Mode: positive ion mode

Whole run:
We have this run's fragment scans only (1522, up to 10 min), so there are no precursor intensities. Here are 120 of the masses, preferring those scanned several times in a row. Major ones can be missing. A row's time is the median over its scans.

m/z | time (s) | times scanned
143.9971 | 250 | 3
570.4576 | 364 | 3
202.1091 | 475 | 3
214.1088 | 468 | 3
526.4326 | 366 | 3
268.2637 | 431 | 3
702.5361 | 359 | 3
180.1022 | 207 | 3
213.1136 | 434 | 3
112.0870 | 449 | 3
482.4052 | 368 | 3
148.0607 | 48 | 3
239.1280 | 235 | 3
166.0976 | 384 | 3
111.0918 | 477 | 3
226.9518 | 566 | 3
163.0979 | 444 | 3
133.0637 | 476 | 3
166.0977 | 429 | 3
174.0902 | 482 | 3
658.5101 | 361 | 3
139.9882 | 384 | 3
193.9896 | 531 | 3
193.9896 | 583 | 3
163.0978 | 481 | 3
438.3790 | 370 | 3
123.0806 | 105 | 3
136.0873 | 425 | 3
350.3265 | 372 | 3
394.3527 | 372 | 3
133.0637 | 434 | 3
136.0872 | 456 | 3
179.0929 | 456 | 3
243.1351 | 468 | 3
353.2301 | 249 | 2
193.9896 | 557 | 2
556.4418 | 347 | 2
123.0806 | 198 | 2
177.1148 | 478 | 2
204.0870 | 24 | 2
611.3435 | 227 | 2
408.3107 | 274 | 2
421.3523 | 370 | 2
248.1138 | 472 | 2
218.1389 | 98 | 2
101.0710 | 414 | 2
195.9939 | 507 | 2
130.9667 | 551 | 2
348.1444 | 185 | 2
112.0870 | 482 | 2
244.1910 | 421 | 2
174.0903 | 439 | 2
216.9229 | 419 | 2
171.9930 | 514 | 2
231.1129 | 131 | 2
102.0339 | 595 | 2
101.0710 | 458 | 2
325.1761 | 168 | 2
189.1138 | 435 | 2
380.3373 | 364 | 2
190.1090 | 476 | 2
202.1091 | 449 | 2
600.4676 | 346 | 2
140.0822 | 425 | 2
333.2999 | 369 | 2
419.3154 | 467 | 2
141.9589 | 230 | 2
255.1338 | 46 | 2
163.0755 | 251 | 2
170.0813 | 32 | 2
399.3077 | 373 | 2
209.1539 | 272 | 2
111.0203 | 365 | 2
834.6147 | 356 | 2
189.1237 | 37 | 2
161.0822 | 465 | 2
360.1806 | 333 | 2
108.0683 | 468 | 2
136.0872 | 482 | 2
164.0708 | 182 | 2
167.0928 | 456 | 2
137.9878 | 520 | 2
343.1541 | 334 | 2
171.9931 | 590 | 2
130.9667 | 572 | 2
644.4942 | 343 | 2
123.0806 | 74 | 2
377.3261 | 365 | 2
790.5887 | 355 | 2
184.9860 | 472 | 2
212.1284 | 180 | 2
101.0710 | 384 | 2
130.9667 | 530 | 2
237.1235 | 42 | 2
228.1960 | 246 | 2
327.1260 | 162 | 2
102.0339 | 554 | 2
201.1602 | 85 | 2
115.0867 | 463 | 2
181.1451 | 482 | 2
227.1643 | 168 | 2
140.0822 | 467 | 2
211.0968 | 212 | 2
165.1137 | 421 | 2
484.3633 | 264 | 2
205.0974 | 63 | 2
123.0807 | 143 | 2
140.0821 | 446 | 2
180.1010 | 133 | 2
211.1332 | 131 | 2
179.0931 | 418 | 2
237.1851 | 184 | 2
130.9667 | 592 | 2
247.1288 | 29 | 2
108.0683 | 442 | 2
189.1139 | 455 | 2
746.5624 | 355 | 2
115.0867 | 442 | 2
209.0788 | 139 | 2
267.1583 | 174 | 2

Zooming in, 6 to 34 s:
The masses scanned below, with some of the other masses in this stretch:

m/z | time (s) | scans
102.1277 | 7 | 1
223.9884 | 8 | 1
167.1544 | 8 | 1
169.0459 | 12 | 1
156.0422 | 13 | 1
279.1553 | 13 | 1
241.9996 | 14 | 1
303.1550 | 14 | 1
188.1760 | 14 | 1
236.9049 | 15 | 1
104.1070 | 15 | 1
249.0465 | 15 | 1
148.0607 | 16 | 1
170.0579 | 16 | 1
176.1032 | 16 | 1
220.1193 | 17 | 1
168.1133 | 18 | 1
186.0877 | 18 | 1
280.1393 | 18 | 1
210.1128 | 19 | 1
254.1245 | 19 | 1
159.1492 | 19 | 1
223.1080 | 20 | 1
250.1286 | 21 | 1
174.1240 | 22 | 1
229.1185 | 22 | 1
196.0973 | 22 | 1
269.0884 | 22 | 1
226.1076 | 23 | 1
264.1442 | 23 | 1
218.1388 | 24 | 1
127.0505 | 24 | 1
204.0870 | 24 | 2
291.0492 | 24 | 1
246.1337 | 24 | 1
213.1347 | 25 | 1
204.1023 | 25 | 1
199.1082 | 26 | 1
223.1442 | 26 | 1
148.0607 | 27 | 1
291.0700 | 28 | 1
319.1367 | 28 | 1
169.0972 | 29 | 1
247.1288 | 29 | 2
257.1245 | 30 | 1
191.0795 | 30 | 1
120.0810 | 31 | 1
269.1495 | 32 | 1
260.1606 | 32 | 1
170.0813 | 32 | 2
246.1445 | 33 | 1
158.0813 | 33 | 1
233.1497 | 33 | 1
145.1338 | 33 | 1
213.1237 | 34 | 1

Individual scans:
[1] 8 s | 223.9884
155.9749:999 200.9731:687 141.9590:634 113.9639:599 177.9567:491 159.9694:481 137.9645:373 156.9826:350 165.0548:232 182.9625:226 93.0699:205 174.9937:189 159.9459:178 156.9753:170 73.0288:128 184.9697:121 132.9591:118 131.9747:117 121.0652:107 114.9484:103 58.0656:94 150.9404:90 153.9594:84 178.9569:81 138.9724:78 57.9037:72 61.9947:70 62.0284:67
Reads as inorganic or metal-containing ion.

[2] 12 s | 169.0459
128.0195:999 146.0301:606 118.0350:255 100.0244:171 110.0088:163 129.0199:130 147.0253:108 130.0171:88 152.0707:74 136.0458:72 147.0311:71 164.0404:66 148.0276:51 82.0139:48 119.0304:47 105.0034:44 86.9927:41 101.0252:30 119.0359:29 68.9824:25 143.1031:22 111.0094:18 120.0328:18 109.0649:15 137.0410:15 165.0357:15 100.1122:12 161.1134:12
Probably not a sample metabolite as such: magnesium adduct ion, MgC5H9N2O3+. This scan alone may not settle the call.

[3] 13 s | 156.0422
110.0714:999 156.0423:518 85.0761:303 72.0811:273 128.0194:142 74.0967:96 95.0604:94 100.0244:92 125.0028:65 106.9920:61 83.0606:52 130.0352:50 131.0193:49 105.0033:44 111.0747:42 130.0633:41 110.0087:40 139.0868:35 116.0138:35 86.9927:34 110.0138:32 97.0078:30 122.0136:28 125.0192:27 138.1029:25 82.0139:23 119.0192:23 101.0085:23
Ion formula probably C5H11KNO2+. This ion alone may not settle the call. Much of the strong signal is not assigned to this ion.

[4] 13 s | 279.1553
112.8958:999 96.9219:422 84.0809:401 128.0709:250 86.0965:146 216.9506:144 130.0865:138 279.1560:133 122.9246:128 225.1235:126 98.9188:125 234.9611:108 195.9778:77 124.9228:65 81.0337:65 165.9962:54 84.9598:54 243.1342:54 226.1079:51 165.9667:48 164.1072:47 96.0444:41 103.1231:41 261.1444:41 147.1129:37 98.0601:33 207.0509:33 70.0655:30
Likely formula C11H22N2O6 ([M+H]+, ion C11H23N2O6+). Much of the strong signal is not assigned to this ion.

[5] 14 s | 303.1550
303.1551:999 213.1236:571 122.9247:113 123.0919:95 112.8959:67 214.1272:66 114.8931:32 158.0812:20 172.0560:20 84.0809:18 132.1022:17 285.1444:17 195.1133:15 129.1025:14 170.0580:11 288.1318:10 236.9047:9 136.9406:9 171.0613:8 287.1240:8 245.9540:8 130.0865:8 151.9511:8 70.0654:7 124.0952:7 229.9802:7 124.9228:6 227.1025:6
Tentatively Mycosporine glutaminol, COC1=C(NC(CO)CCC(N)=O)CC(O)(CO)CC1=O (C13H22N2O6, [M+H]+). Likely class: Carboxylic acids and derivatives. This scan alone may not settle the call.
Assigned peaks:
303.1551: precursor
213.1236: C10H17N2O3+ (C3H6O3 lost)
123.0919: C7H11N2+ (C6H12O6 lost)
Ranked candidates for C13H22N2O6 [M+H]+:
Mycosporine glutaminol, COC1=C(NC(CO)CCC(N)=O)CC(O)(CO)CC1=O 58%
Mycosporine-ornithine, COC1=C(NCCCC(N)C(=O)O)CC(O)(CO)CC1=O 6%
none of these 36%

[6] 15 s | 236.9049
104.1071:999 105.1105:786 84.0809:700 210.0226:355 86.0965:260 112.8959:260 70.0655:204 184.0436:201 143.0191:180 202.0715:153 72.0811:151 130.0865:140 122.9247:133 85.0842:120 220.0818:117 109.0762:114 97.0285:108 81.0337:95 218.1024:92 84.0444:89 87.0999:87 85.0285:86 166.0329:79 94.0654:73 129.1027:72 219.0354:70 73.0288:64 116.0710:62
No confident formula. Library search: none.

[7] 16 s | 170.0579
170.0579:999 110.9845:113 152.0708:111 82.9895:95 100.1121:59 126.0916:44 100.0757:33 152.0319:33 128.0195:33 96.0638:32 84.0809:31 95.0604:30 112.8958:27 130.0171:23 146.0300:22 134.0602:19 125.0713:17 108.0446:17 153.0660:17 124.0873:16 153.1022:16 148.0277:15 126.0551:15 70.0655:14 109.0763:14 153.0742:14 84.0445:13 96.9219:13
Ion formula probably C6H13KNO2+. This ion alone may not settle the call.

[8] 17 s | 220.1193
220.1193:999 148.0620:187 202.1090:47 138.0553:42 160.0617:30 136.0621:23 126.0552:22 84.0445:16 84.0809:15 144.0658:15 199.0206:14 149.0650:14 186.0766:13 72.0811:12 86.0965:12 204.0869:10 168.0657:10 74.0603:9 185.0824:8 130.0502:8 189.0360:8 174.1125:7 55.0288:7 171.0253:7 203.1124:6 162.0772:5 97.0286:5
Tentatively Zeatin, CC(=CCNc1nc[nH]c2ncnc1-2)CO (C10H13N5O, [M+H]+).
Assigned peaks:
220.1193: precursor
202.1090: C10H12N5+ (H2O lost)
185.0824: C10H9N4+ (H2O + NH3 lost)
160.0617: C7H6N5+ (C3H8O lost)
148.0620: C6H6N5+ (C4H8O lost)
136.0621: C5H6N5+ (C5H8O lost)
84.0809: C5H10N+ (C5H4N4O lost)
84.0445: C4H6NO+ (C6H8N4 lost)
74.0603: C3H8NO+ (C7H6N4 lost)
72.0811: C4H10N+ (C6H4N4O lost)
Ranked candidates for C10H13N5O [M+H]+:
Zeatin, CC(=CCNc1nc[nH]c2ncnc1-2)CO 65%
1-(7H-purin-6-yl)piperidin-4-ol, OC1CCN(c2ncnc3nc[nH]c23)CC1 3%
none of these 32%

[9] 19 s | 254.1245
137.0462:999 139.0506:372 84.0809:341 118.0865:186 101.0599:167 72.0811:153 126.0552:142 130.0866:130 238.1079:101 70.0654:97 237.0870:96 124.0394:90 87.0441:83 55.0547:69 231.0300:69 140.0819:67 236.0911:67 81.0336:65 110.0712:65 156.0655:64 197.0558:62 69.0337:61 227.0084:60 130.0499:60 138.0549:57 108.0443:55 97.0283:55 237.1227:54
Likely Didanosine, O=c1nc[nH]c2c1ncn2C1CCC(CO)O1 or a close isomer (C10H12N4O3, [M+NH4]+).
Assigned peaks:
156.0655: C7H10NO3+ (C3H6N4 lost)
140.0819: C6H10N3O+ (C4H6N2O2 lost)
139.0506: C6H7N2O2+ (C4H9N3O lost)
138.0549: C7H8NO2+ (C3H8N4O lost)
137.0462: C5H5N4O+ (C5H11NO2 lost)
130.0866: C6H12NO2+ (C4H4N4O lost)
130.0499: C5H8NO3+ (C5H8N4 lost)
126.0552: C6H8NO2+ (C4H8N4O lost)
124.0394: C6H6NO2+ (C4H10N4O lost)
118.0865: C5H12NO2+ (C5H4N4O lost)
110.0712: C5H8N3+ (C5H8N2O3 lost)
108.0443: C6H6NO+ (C4H10N4O2 lost)
101.0599: C5H9O2+ (C5H7N5O lost)
97.0283: C5H5O2+ (C5H11N5O lost)
87.0441: C4H7O2+ (C6H9N5O lost)
84.0809: C5H10N+ (C5H6N4O3 lost)
81.0336: C5H5O+ (C5H11N5O2 lost)
72.0811: C4H10N+ (C6H6N4O3 lost)
70.0654: C4H8N+ (C6H8N4O3 lost)
69.0337: C4H5O+ (C6H11N5O2 lost)
55.0547: C4H7+ (C6H9N5O3 lost)
Ranked candidates for C10H12N4O3 [M+NH4]+:
Didanosine, O=c1nc[nH]c2c1ncn2C1CCC(CO)O1 44%
none of these 56%

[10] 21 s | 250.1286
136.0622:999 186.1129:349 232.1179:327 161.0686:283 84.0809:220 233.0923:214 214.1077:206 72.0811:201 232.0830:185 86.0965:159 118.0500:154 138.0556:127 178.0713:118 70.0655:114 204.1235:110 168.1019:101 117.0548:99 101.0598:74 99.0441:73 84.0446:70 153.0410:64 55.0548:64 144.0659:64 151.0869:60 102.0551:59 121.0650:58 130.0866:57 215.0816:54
Likely formula C10H19NO6 ([M+H]+, ion C10H20NO6+). Likely class: Carboxylic acids and derivatives.
Assigned peaks:
232.1179: C10H18NO5+ (H2O lost)
214.1077: C10H16NO4+ (2 H2O lost)
204.1235: C9H18NO4+ (CH2O2 lost)
186.1129: C9H16NO3+ (CH2O2 + H2O lost)
178.0713: C6H12NO5+ (C4H8O lost)
168.1019: C9H14NO2+
144.0659: C6H10NO3+ (C4H10O3 lost)
138.0556: C7H8NO2+
130.0866: C6H12NO2+ (C4H8O4 lost)
121.0650: C8H9O+
118.0500: C4H8NO3+ (C6H12O3 lost)
117.0548: C5H9O3+ (C5H11NO3 lost)
102.0551: C4H8NO2+ (C6H12O4 lost)
101.0598: C5H9O2+ (C5H11NO4 lost)
99.0441: C5H7O2+ (C5H13NO4 lost)
86.0965: C5H12N+ (C5H8O6 lost)
84.0809: C5H10N+ (C5H10O6 lost)
84.0446: C4H6NO+ (C6H14O5 lost)
72.0811: C4H10N+ (C6H10O6 lost)
70.0655: C4H8N+ (C6H12O6 lost)
55.0548: C4H7+ (C6H13NO6 lost)
Ranked candidates for C10H19NO6 [M+H]+:
CC(C)C(NCC(=O)C(O)C(O)CO)C(=O)O 20%
CC(C)C(NCC1(O)OCC(O)C1O)C(=O)O (in silico) 6%
none of these 74%

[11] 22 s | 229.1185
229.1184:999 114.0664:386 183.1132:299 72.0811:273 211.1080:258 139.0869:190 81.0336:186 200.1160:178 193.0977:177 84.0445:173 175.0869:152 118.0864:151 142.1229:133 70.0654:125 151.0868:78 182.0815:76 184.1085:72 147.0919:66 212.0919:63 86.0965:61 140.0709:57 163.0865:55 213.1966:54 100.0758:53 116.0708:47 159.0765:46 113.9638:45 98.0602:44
Likely formula C10H16N2O4 ([M+H]+, ion C10H17N2O4+).
Assigned peaks:
229.1184: precursor
212.0919: C10H14NO4+ (NH3 lost)
211.1080: C10H15N2O3+ (H2O lost)
193.0977: C10H13N2O2+ (2 H2O lost)
183.1132: C9H15N2O2+ (CH2O2 lost)
182.0815: C9H12NO3+ (CH5NO lost)
175.0869: C10H11N2O+ (3 H2O lost)
163.0865: C9H11N2O+
159.0765: C6H11N2O3+ (C4H6O lost)
151.0868: C8H11N2O+ (C2H6O3 lost)
147.0919: C9H11N2+
142.1229: C8H16NO+ (C2HNO3 lost)
140.0709: C7H10NO2+ (C3H7NO2 lost)
139.0869: C7H11N2O+ (C3H6O3 lost)
118.0864: C5H12NO2+ (C5H5NO2 lost)
100.0758: C5H10NO+ (C5H7NO3 lost)
98.0602: C5H8NO+ (C5H9NO3 lost)
86.0965: C5H12N+ (C5H5NO4 lost)
84.0445: C4H6NO+ (C6H11NO3 lost)
81.0336: C5H5O+ (C5H12N2O3 lost)
72.0811: C4H10N+ (C6H7NO4 lost)
70.0654: C4H8N+ (C6H9NO4 lost)

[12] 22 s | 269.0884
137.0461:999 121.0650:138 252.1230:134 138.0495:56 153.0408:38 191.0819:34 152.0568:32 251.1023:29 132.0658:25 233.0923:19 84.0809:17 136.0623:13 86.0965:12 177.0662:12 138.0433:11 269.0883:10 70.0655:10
Tentatively Inosine, O=c1nc[nH]c2c1ncn2C1OC(CO)C(O)C1O (C10H12N4O5, [M+H]+). Likely class: Purine nucleosides.
Assigned peaks:
269.0883: precursor
137.0461: C5H5N4O+ (C5H8O4 lost)
121.0650: C8H9O+ (C2H4N4O4 lost)
Ranked candidates for C10H12N4O5 [M+H]+:
Inosine, O=c1nc[nH]c2c1ncn2C1OC(CO)C(O)C1O 58%
Allopurinol riboside, OCC1OC(n2ncc3c(O)ncnc32)C(O)C1O 15%
none of these 27%

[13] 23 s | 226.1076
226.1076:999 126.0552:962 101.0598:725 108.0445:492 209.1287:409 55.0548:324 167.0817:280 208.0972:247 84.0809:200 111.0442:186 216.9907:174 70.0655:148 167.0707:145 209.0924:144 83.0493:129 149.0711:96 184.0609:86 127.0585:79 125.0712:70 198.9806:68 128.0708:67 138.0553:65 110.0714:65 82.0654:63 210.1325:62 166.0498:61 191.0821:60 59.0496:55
Likely formula C11H15NO4 ([M+H]+, ion C11H16NO4+).
Assigned peaks:
226.1076: precursor
208.0972: C11H14NO3+ (H2O lost)
184.0609: C8H10NO4+ (C3H6 lost)
167.0707: C9H11O3+ (C2H5NO lost)
166.0498: C8H8NO3+ (C3H8O lost)
138.0553: C7H8NO2+ (C4H8O2 lost)
128.0708: C6H10NO2+ (C5H6O2 lost)
126.0552: C6H8NO2+ (C5H8O2 lost)
111.0442: C6H7O2+ (C5H9NO2 lost)
108.0445: C6H6NO+ (C5H10O3 lost)
101.0598: C5H9O2+ (C6H7NO2 lost)
84.0809: C5H10N+ (C6H6O4 lost)
83.0493: C5H7O+ (C6H9NO3 lost)
82.0654: C5H8N+ (C6H8O4 lost)
70.0655: C4H8N+ (C7H8O4 lost)
59.0496: C3H7O+ (C8H9NO3 lost)
55.0548: C4H7+ (C7H9NO4 lost)

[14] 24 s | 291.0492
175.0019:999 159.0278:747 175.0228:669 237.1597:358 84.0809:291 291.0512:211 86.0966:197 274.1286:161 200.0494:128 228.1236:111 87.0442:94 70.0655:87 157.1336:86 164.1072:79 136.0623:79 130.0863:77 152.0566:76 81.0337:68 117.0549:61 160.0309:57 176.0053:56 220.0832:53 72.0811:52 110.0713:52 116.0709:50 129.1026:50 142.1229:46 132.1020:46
[M+K]+ of C10H12N4O4; a weak lead is Deoxyinosine, O=c1[nH]cnc2c1ncn2C1CC(O)C(CO)O1 or something close to it. This ion alone may not settle the call.
Assigned peaks:
291.0512: precursor
117.0549: C5H9O3+ (C5H3KN4O lost)
116.0709: C5H10NO2+ (C5H2KN3O2 lost)
110.0713: C5H8N3+ (C5H4KNO4 lost)
87.0442: C4H7O2+
84.0809: C5H10N+
81.0337: C5H5O+
72.0811: C4H10N+
70.0655: C4H8N+

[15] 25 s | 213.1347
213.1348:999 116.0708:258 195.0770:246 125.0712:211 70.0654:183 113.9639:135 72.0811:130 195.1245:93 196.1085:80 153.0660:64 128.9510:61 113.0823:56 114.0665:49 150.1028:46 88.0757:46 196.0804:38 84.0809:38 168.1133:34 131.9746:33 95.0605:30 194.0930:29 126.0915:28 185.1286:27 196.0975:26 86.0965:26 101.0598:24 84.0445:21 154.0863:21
Likely formula C9H16N4O2 ([M+H]+, ion C9H17N4O2+).
Assigned peaks:
213.1348: precursor
196.1085: C9H14N3O2+ (NH3 lost)
195.1245: C9H15N4O+ (H2O lost)
168.1133: C8H14N3O+ (CH3NO lost)
154.0863: C8H12NO2+ (CH5N3 lost)
153.0660: C7H9N2O2+ (C2H8N2 lost)
150.1028: C8H12N3+ (CH5NO2 lost)
126.0915: C7H12NO+ (C2H5N3O lost)
125.0712: C6H9N2O+ (C3H8N2O lost)
116.0708: C5H10NO2+ (C4H7N3 lost)
114.0665: C4H8N3O+ (C5H9NO lost)
113.0823: C4H9N4+ (C5H8O2 lost)
101.0598: C5H9O2+ (C4H8N4 lost)
95.0605: C5H7N2+ (C4H10N2O2 lost)
88.0757: C4H10NO+ (C5H7N3O lost)
86.0965: C5H12N+ (C4H5N3O2 lost)
84.0809: C5H10N+ (C4H7N3O2 lost)
84.0445: C4H6NO+ (C5H11N3O lost)
72.0811: C4H10N+ (C5H7N3O2 lost)
70.0654: C4H8N+ (C5H9N3O2 lost)

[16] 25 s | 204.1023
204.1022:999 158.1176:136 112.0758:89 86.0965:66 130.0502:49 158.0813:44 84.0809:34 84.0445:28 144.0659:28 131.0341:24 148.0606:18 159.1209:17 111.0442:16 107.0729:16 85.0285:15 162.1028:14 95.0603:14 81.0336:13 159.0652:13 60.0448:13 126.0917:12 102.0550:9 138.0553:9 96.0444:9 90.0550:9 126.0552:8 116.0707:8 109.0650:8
Ion formula probably C12H14NO2+. This scan alone may not settle the call.

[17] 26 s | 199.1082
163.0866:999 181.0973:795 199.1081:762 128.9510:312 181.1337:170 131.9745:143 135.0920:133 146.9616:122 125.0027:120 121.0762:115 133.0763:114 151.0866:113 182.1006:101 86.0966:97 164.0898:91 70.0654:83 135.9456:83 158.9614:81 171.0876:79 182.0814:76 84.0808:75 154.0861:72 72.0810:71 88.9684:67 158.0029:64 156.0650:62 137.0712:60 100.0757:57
Likely formula C9H14N2O3 ([M+H]+, ion C9H15N2O3+).
Assigned peaks:
199.1081: precursor
182.0814: C9H12NO3+ (NH3 lost)
181.0973: C9H13N2O2+ (H2O lost)
163.0866: C9H11N2O+ (2 H2O lost)
156.0650: C7H10NO3+ (C2H5N lost)
154.0861: C8H12NO2+ (CH3NO lost)
151.0866: C8H11N2O+ (CH4O2 lost)
137.0712: C7H9N2O+ (C2H6O2 lost)
135.0920: C8H11N2+ (CH2O2 + H2O lost)
133.0763: C8H9N2+
121.0762: C7H9N2+ (C2H6O3 lost)
100.0757: C5H10NO+ (C4H5NO2 lost)
86.0966: C5H12N+ (C4H3NO3 lost)
84.0808: C5H10N+ (C4H5NO3 lost)
72.0810: C4H10N+ (C5H5NO3 lost)
70.0654: C4H8N+ (C5H7NO3 lost)
Ranked candidates for C9H14N2O3 [M+H]+:
2-Methyl-3-(2',3',4'-trihydroxybutyl)pyrazine, Cc1nccnc1CC(O)C(O)CO 8%
4-(6-methylpyrazin-2-yl)butane-1,2,3-triol, Cc1cncc(CC(O)C(O)CO)n1 4%
none of these 88%

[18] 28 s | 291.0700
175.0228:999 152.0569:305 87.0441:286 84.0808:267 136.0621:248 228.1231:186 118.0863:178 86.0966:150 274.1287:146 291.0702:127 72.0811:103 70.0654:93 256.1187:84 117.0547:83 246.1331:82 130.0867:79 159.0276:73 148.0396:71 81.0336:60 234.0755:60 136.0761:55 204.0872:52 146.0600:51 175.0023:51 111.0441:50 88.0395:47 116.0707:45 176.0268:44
Likely formula C10H12N4O5 ([M+Na]+, ion C10H12N4NaO5+).
Assigned peaks:
291.0702: precursor
175.0228: C5H4N4NaO2+ (C5H8O3 lost)
159.0276: C5H4N4NaO+ (C5H8O4 lost)
148.0396: C8H6NO2+ (C2H6N3NaO3 lost)
146.0600: C9H8NO+ (CH4N3NaO4 lost)
136.0761: C8H10NO+ (C2H2N3NaO4 lost)
117.0547: C5H9O3+ (C5H3N4NaO2 lost)
116.0707: C5H10NO2+ (C5H2N3NaO3 lost)
111.0441: C6H7O2+ (C4H5N4NaO3 lost)
88.0395: C3H6NO2+
87.0441: C4H7O2+
84.0808: C5H10N+
81.0336: C5H5O+
72.0811: C4H10N+
70.0654: C4H8N+
Ranked candidates for C10H12N4O5 [M+Na]+:
O=c1[nH]c(=O)c2ncn(C3CC(O)C(CO)O3)c2[nH]1 15%
xanthosine, O=c1nc(O)c2c(ncn2C2CC(O)C(CO)O2)[nH]1 5%
none of these 80%

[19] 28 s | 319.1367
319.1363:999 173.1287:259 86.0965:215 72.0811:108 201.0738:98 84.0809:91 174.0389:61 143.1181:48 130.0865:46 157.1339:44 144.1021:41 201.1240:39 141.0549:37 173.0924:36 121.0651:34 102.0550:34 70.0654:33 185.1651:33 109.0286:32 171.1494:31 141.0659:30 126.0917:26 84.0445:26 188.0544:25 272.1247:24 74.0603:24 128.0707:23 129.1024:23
Low-mass fragments fit 173.1287 C8H17N2O2+, 173.0924 C7H13N2O3+, 171.1494 C9H19N2O+, 157.1339 C8H17N2O+, 144.1021 C7H14NO2+, 143.1181 C7H15N2O+, 141.0659 C6H9N2O2+, 141.0549 C7H9O3+, 130.0865 C6H12NO2+, 129.1024 C6H13N2O+, 128.0707 C6H10NO2+, 126.0917 C7H12NO+, 121.0651 C8H9O+, 109.0286 C6H5O2+, 102.0550 C4H8NO2+, 86.0965 C5H12N+, 84.0809 C5H10N+, 84.0445 C4H6NO+, 74.0603 C3H8NO+, 72.0811 C4H10N+, 70.0654 C4H8N+. Candidate ion formulas, none certain: C10H19N6O6+ 0.10. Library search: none.

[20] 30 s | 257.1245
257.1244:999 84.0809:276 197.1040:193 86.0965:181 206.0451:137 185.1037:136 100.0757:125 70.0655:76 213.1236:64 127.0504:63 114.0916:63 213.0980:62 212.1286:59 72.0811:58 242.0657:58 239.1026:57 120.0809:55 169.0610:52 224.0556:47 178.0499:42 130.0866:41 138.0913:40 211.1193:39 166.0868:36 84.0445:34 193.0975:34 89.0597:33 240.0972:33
Ion formula probably C10H17N4O4+. This spectrum alone may not be enough to confirm it.
Assigned peaks:
257.1244: precursor
240.0972: C10H14N3O4+ (NH3 lost)
213.0980: C8H13N4O3+ (C2H4O lost)
211.1193: C9H15N4O2+ (CH2O2 lost)
197.1040: C8H13N4O2+ (C2H4O2 lost)
185.1037: C7H13N4O2+ (C3H4O2 lost)
178.0499: C9H8NO3+
169.0610: C7H9N2O3+ (C3H8N2O lost)
166.0868: C9H12NO2+ (CH5N3O2 lost)
138.0913: C8H12NO+ (C2H5N3O3 lost)
130.0866: C6H12NO2+ (C4H5N3O2 lost)
127.0504: C5H7N2O2+ (C5H10N2O2 lost)
120.0809: C8H10N+ (C2H7N3O4 lost)
114.0916: C6H12NO+ (C4H5N3O3 lost)
100.0757: C5H10NO+ (C5H7N3O3 lost)
89.0597: C4H9O2+ (C6H8N4O2 lost)
86.0965: C5H12N+ (C5H5N3O4 lost)
84.0809: C5H10N+ (C5H7N3O4 lost)
84.0445: C4H6NO+ (C6H11N3O3 lost)
72.0811: C4H10N+ (C6H7N3O4 lost)
70.0655: C4H8N+ (C6H9N3O4 lost)
Ranked candidates for C10H16N4O4 [M+H]+:
Thr-His, CC(O)C(N)C(=O)NC(Cc1cnc[nH]1)C(=O)O 12%
none of these 88%

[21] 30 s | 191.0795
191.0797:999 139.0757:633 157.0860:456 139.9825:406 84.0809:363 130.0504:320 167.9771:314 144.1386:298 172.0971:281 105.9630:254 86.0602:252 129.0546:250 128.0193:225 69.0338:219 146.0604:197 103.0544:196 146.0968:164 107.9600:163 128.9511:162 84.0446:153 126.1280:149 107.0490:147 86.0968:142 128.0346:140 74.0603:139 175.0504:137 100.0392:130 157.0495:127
Likely formula C8H12N2O2 ([M+Na]+, ion C8H12N2NaO2+). This ion alone may not settle the call.
Assigned peaks:
191.0797: precursor
139.0757: C8H11O2+ (HN2Na lost)
130.0504: C6H7N2Na+•
129.0546: C7H8NNa+•
107.0490: C7H7O+ (CH5N2NaO lost)
103.0544: C8H7+
100.0392: C4H6NO2+ (C4H6NNa lost)
86.0968: C5H12N+ (C3NNaO2 lost)
86.0602: C4H8NO+ (C4H4NNaO lost)
84.0809: C5H10N+ (C3H2NNaO2 lost)
84.0446: C4H6NO+ (C4H6NNaO lost)
74.0603: C3H8NO+ (C5H4NNaO lost)
69.0338: C4H5O+ (C4H7N2NaO lost)

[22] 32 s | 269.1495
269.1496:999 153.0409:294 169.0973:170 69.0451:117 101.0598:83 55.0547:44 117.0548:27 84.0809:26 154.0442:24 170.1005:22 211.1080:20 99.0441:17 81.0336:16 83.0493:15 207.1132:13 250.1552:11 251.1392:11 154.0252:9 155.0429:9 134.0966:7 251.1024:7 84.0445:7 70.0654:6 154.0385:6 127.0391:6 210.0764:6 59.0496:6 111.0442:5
Ion formula probably C13H21N2O4+.
Assigned peaks:
269.1496: precursor
211.1080: C10H15N2O3+ (C3H6O lost)
207.1132: C11H15N2O2+ (C2H6O2 lost)
169.0973: C8H13N2O2+ (C5H8O2 lost)
117.0548: C5H9O3+ (C8H12N2O lost)
101.0598: C5H9O2+ (C8H12N2O2 lost)
99.0441: C5H7O2+ (C8H14N2O2 lost)
84.0809: C5H10N+ (C8H11NO4 lost)
83.0493: C5H7O+ (C8H14N2O3 lost)
81.0336: C5H5O+ (C8H16N2O3 lost)
69.0451: C3H5N2+
55.0547: C4H7+
Ranked candidates for C13H21N2O4 [M]+:
O=C(O)CCCCn1cc[n+](CCCCC(=O)O)c1 (in silico) 17%
none of these 83%

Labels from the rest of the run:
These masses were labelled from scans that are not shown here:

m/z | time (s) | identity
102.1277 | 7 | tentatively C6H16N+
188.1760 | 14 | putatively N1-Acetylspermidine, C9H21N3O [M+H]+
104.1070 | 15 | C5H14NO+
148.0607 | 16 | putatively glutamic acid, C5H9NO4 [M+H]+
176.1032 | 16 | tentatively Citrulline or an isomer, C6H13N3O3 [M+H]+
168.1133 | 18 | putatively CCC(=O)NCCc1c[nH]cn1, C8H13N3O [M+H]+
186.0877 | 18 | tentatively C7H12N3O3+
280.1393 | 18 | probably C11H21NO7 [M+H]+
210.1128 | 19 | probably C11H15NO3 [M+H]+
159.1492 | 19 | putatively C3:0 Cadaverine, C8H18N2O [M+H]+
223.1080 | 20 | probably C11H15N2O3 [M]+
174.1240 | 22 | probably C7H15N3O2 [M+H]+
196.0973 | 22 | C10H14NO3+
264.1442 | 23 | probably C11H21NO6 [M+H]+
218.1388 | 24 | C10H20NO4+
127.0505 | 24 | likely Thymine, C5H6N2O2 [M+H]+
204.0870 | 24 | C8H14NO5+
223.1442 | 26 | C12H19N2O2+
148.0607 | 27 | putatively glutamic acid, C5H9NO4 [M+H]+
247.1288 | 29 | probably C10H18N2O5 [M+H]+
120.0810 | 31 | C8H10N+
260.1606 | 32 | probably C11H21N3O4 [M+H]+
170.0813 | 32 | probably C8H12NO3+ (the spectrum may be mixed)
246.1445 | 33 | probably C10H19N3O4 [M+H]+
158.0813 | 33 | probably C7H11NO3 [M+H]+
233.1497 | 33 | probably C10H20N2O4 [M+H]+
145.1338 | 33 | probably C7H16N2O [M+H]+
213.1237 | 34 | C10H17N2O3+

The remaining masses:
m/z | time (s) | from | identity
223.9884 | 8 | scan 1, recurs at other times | probably an inorganic or metal-containing ion (perhaps background, or a peak's tail)
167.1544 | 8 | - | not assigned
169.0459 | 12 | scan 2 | probably a magnesium adduct ion
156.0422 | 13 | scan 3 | tentatively C5H11KNO2+ (the spectrum may be mixed)
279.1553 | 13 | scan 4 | probably C11H22N2O6 [M+H]+ (the spectrum may be mixed)
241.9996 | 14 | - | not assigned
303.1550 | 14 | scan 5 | tentatively Mycosporine glutaminol, C13H22N2O6 [M+H]+
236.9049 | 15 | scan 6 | not assigned
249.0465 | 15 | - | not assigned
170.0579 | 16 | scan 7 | tentatively C6H13KNO2+
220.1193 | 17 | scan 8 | tentatively Zeatin, C10H13N5O [M+H]+
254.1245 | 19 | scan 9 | likely Didanosine or an isomer, C10H12N4O3 [M+NH4]+
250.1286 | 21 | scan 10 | probably C10H19NO6 [M+H]+
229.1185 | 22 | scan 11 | probably C10H16N2O4 [M+H]+
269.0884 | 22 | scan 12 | tentatively Inosine, C10H12N4O5 [M+H]+
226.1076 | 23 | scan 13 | probably C11H15NO4 [M+H]+
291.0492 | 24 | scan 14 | tentatively Deoxyinosine or an isomer, C10H12N4O4 [M+K]+
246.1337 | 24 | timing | probably [M+H-H2O]+ of the molecule that gives 264.1442 (C11H21NO6)
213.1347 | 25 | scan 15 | probably C9H16N4O2 [M+H]+
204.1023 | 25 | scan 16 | tentatively C12H14NO2+
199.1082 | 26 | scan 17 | probably C9H14N2O3 [M+H]+
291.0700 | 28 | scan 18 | probably C10H12N4O5 [M+Na]+
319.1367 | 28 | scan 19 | not assigned
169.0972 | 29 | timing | probably [M+H]+ of the molecule that gives 191.0795 (C8H12N2O2)
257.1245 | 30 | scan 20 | tentatively C10H17N4O4+
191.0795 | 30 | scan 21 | probably C8H12N2O2 [M+Na]+
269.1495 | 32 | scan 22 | tentatively C13H21N2O4+

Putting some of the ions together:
- At 23 s, 2 masses probably come from one molecule, C11H21NO6: 264.1442 [M+H]+ and 246.1337 [M+H-H2O]+.
- At 30 s, 2 masses probably come from one molecule, C8H12N2O2: 191.0795 [M+Na]+ and 169.0972 [M+H]+.